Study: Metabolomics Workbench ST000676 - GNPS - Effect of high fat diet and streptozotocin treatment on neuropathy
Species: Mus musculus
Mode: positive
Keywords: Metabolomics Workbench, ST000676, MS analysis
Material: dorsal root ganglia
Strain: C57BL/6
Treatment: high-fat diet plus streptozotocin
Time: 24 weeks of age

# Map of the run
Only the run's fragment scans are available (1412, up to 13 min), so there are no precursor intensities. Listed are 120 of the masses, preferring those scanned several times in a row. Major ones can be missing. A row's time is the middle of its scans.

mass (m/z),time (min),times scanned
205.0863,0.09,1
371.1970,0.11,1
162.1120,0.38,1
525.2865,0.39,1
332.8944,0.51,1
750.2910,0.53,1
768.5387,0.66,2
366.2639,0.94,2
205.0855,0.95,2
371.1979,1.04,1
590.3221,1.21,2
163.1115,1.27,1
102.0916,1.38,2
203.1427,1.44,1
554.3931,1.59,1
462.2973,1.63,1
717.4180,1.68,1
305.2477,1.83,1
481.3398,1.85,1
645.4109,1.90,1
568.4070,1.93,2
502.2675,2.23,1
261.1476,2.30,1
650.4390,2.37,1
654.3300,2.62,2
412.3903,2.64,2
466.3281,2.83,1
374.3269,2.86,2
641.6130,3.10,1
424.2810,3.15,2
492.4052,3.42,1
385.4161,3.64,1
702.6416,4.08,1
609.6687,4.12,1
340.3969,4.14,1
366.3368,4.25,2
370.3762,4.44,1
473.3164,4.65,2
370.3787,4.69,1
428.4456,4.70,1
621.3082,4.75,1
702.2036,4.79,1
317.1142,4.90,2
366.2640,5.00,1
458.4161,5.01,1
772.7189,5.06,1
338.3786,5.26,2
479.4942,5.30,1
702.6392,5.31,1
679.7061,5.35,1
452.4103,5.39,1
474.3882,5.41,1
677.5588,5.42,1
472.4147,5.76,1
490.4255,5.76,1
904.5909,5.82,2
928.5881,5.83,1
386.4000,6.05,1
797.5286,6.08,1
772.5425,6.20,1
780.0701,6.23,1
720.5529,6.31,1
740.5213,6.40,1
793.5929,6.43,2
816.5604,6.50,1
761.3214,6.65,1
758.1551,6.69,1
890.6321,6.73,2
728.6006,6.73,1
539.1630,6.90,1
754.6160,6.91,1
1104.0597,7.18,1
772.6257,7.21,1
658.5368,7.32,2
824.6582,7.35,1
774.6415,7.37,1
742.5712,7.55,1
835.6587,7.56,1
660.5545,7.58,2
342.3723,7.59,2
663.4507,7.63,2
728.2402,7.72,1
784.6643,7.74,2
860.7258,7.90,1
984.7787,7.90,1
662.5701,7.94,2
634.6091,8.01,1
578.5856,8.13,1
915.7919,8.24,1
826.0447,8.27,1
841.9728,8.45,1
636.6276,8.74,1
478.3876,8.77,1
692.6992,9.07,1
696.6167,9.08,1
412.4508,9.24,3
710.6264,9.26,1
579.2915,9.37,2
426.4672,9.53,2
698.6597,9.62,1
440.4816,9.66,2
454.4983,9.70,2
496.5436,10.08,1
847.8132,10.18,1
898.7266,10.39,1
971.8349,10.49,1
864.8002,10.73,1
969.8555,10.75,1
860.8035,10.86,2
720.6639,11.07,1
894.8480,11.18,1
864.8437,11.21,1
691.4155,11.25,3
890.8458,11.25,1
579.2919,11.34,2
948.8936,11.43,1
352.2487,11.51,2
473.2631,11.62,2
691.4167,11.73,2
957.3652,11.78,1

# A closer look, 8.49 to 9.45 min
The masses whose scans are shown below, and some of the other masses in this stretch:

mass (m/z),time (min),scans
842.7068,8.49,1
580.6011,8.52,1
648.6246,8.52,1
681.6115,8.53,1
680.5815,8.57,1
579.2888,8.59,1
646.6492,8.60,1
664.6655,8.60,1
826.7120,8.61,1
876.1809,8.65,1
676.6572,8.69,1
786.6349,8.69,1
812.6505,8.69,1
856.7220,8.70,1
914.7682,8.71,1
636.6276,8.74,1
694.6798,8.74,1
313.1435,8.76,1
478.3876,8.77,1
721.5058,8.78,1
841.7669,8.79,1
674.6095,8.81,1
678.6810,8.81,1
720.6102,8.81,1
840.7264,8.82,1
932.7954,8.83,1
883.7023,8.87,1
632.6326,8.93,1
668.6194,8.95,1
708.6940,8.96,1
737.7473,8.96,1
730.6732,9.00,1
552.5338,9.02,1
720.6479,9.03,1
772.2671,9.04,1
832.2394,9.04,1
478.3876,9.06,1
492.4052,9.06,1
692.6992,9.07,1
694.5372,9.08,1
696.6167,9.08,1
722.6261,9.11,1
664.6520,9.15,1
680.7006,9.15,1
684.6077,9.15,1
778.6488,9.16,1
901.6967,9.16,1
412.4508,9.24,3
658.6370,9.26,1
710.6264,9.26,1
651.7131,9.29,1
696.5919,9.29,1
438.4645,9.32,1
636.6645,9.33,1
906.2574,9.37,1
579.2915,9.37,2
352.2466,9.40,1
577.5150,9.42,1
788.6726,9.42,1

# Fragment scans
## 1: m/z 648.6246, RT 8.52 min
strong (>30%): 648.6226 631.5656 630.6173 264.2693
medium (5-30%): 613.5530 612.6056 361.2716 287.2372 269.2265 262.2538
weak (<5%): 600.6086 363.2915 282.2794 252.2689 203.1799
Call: Lipid: Cer 18:1;O2/24:1 (C42H81NO3, [M+H]+). Double-bond positions are not determined.
Peak assignments: 203.1799 C15H23+; 262.2538 C18H32N+; 264.2693 C18H34N+; 269.2265 C20H29+; 282.2794 C18H36NO+; 287.2372 C20H31O+; 612.6056 C42H78NO+ (2 H2O lost); 630.6173 C42H80NO2+ (H2O lost); 648.6226 C42H82NO3+ (precursor)

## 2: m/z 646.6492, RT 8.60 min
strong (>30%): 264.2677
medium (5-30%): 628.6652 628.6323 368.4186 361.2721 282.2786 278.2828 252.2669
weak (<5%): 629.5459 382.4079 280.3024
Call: Ion formula C43H84NO2+; adduct and structure open. Estimated probability 0.97. Likely class: Sphingolipids. This scan alone may not settle the call.
Peak assignments: 264.2677 C18H34N+; 278.2828 C19H36N+; 282.2786 C18H36NO+

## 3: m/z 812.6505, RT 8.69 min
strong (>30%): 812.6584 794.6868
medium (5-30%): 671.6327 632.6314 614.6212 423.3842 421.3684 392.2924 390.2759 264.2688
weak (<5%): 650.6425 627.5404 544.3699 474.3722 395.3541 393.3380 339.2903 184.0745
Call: Ion formula C47H91NO7P+; adduct and structure open. Estimated probability 0.93.
Peak assignments: 264.2688 C18H34N+; 390.2759 C20H41NO4P+; 421.3684 C27H49O3+; 423.3842 C27H51O3+; 614.6212 C42H80NO+; 632.6314 C42H82NO2+; 650.6425 C42H84NO3+; 671.6327 C45H83O3+; 812.6584 C47H91NO7P+ (precursor)

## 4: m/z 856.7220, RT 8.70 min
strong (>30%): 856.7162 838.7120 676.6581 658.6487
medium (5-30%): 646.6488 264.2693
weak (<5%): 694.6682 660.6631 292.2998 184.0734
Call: Losses from the precursor: H2O to 838.7120, C6H12O6 to 676.6581.

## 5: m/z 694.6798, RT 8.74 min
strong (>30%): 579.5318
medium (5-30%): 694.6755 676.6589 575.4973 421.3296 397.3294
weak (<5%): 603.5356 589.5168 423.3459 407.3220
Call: Likely inorganic or metal-containing ion. This scan alone may not settle the call. Estimated probability 0.78.

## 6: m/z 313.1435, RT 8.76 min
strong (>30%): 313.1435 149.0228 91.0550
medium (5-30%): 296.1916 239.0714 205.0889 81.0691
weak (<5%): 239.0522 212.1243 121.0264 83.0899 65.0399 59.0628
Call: [M+H]+ of C19H20O4; probably Benzyl butyl phthalate, CCCCOC(=O)c1ccccc1C(=O)OCc1ccccc1 or a near isomer. Estimated probability 0.72. Likely class: Benzene and substituted derivatives.
Peak assignments: 81.0691 C6H9+; 91.0550 C7H7+; 149.0228 C8H5O3+; 239.0714 C15H11O3+ (C4H10O lost); 313.1435 C19H21O4+ (precursor)

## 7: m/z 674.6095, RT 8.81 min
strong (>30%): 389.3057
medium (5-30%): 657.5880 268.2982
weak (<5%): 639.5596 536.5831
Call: Likely formula C43H76O4 ([M+NH4]+, ion C43H80NO4+). Estimated probability 0.97. Likely class: Glycerolipids.
Peak assignments: 268.2982 C18H38N+; 389.3057 C25H41O3+

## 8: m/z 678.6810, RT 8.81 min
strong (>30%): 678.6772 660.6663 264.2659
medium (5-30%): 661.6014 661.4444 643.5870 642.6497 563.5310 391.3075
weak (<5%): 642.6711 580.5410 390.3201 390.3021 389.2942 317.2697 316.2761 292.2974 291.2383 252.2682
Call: Likely inorganic or metal-containing ion. This scan alone may not settle the call. Estimated probability 0.61.

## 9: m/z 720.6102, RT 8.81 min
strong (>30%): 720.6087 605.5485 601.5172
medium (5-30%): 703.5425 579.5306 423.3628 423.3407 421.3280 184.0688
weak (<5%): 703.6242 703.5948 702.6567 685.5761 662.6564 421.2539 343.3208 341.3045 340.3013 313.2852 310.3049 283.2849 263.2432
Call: Likely formula C44H78O6 ([M+NH4]+, ion C44H82NO6+). Estimated probability 0.89. Likely class: Glycerolipids. This scan alone may not settle the call.
Peak assignments: 340.3013 C24H38N+; 341.3045 C21H41O3+; 601.5172 C39H69O4+; 605.5485 C39H73O4+; 685.5761 C44H77O5+ (H2O + NH3 lost); 720.6087 C44H82NO6+ (precursor)

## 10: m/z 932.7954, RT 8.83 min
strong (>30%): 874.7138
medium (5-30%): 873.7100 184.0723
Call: Ion formula probably C57H106NO8+. This scan alone may not settle the call. Estimated probability 0.51.
Peak assignments: 874.7138 C53H96NO8+ (C4H10 lost)

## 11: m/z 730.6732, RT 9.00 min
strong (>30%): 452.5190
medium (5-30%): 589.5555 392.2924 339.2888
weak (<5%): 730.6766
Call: Tentative formulas, best first: C47H88NO4+, score 0.35.

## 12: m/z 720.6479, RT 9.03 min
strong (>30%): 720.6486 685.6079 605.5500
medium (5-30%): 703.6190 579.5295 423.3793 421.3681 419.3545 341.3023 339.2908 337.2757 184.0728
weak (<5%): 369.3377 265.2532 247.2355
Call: Ion formula C45H86NO5+; adduct and structure open. This scan alone may not settle the call.

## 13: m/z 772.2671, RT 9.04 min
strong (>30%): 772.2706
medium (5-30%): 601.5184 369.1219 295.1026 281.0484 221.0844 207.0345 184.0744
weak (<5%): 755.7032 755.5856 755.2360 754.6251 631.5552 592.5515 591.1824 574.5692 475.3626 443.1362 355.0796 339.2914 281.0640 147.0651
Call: Likely siloxane background ion. Estimated probability 0.95.

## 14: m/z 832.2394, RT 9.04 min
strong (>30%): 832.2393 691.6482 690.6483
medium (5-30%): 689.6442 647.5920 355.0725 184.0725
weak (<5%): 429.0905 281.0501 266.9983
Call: Likely siloxane background ion. This scan alone may not settle the call. Estimated probability 0.93.

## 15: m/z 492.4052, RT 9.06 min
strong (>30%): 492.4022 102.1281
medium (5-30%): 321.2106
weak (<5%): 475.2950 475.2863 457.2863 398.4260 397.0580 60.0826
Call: Ion formula probably C30H54NO4+. This scan alone may not settle the call. Estimated probability 0.72.
Peak assignments: 102.1281 C6H16N+; 492.4022 C30H54NO4+ (precursor)

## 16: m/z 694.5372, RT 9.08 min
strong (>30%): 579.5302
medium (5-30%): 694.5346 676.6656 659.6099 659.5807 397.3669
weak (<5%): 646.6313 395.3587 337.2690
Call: Ion formula probably C37H77NO8P+. This ion alone may not settle the call.

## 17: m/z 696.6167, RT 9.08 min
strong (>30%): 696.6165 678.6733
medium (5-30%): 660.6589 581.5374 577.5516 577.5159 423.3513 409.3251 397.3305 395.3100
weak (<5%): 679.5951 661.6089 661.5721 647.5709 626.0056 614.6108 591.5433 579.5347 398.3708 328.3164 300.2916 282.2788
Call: Ion formula probably C42H82NO6+. This scan alone may not settle the call.

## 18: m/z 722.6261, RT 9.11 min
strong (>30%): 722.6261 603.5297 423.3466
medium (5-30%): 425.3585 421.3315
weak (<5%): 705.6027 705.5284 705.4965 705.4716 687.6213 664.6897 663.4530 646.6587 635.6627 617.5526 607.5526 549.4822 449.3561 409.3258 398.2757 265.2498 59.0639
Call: Likely formula C44H80O6 ([M+NH4]+, ion C44H84NO6+). This scan alone may not settle the call. Estimated probability 0.85.
Peak assignments: 421.3315 C26H45O4+; 423.3466 C26H47O4+; 722.6261 C44H84NO6+ (precursor)

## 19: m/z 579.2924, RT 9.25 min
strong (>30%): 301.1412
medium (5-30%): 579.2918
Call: Ion formula C32H44NaO8+; adduct and structure open. This scan alone may not settle the call. Estimated probability 0.94.
Peak assignments: 301.1412 C16H22NaO4+; 579.2918 C32H44NaO8+ (precursor)

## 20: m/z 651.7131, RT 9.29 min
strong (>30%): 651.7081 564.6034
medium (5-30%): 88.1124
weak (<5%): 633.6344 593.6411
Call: Likely inorganic or metal-containing ion. This scan alone may not settle the call. Estimated probability 0.71.

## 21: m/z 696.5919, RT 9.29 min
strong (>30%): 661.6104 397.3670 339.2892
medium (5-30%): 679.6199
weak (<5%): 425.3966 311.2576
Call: Ion formula probably C45H78NO4+. This scan alone may not settle the call.

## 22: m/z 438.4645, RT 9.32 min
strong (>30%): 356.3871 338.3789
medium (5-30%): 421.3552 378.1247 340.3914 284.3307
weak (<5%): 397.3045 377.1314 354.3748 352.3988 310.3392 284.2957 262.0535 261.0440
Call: Tentative formulas, best first: C29H60NO+, score 0.71. The first would be C29H59NO as [M+H]+. If C29H60NO+: fragment formulas: 356.3871 C23H50NO+, 338.3789 C23H48N+, 284.3307 C19H42N+, 284.2957 C18H38NO+.

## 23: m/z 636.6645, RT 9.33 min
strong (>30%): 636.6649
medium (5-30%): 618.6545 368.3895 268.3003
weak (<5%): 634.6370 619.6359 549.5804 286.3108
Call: Tentatively N-[(2S,3R)-3-hydroxyoctadecan-2-yl]tetracosanamide, CCCCCCCCCCCCCCCCCCCCCCCC(=O)NC(C)C(O)CCCCCCCCCCCCCCC or a related isomer (C42H85NO2, [M+H]+). Estimated probability 0.53.
Peak assignments: 268.3003 C18H38N+; 286.3108 C18H40NO+; 368.3895 C24H50NO+; 618.6545 C42H84NO+ (H2O lost); 636.6649 C42H86NO2+ (precursor)

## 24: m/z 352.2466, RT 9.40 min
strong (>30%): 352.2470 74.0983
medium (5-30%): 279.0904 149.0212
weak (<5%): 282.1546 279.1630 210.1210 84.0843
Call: Ion formula C20H34NO4+; adduct and structure open. This scan alone may not settle the call.

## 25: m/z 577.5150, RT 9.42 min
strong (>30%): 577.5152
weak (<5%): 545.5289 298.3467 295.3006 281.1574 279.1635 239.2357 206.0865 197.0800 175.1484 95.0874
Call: Tentative formulas, best first: C32H69N2O6+, score 0.09.

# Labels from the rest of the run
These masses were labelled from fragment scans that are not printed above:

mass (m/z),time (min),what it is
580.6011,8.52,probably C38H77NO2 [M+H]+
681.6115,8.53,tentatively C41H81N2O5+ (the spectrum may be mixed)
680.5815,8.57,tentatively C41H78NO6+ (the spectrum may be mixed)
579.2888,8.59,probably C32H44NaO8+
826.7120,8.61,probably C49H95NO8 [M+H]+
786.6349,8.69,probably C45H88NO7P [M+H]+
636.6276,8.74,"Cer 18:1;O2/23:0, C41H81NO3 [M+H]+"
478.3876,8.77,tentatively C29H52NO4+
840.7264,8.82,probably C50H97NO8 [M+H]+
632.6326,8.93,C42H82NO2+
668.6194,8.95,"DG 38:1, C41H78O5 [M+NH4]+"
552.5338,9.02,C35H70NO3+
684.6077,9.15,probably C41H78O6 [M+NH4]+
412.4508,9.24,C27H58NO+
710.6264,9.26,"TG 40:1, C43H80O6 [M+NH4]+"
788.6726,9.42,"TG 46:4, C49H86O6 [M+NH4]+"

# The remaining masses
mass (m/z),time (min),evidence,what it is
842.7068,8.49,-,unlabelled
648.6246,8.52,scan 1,"Cer 18:1;O2/24:1, C42H81NO3 [M+H]+"
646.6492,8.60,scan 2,probably C43H84NO2+
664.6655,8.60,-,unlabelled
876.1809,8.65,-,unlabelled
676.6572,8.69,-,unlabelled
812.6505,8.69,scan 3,C47H91NO7P+
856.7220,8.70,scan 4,unlabelled
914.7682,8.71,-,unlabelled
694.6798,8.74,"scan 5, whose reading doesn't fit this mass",unlabelled
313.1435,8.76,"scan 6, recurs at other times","likely Benzyl butyl phthalate or an isomer, C19H20O4 [M+H]+, usually a lab contaminant (perhaps background, or a peak's tail)"
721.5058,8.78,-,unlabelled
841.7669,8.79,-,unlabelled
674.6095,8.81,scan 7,probably C43H76O4 [M+NH4]+
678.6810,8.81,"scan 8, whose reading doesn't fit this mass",unlabelled
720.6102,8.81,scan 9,probably C44H78O6 [M+NH4]+
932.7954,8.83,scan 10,tentatively C57H106NO8+
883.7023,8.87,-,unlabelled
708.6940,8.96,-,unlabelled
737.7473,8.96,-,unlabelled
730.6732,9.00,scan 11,unlabelled
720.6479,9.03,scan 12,probably C45H86NO5+
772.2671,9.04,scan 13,probably a siloxane background ion
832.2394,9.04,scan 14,probably a siloxane background ion
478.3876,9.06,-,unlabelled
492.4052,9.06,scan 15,tentatively C30H54NO4+
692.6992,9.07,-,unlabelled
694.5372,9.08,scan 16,tentatively C37H77NO8P+
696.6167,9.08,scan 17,tentatively C42H82NO6+
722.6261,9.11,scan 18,probably C44H80O6 [M+NH4]+
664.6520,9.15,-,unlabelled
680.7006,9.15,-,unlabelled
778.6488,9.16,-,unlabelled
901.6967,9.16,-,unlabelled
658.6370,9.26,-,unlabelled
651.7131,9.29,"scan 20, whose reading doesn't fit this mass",unlabelled
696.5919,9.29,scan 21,tentatively C45H78NO4+
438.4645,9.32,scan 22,unlabelled
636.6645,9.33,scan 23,"tentatively N-[(2S,3R)-3-hydroxyoctadecan-2-yl]tetracosanamide or an isomer, C42H85NO2 [M+H]+"
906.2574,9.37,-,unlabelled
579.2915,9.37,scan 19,probably C32H44NaO8+
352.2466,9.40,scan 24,probably C20H34NO4+
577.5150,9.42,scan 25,unlabelled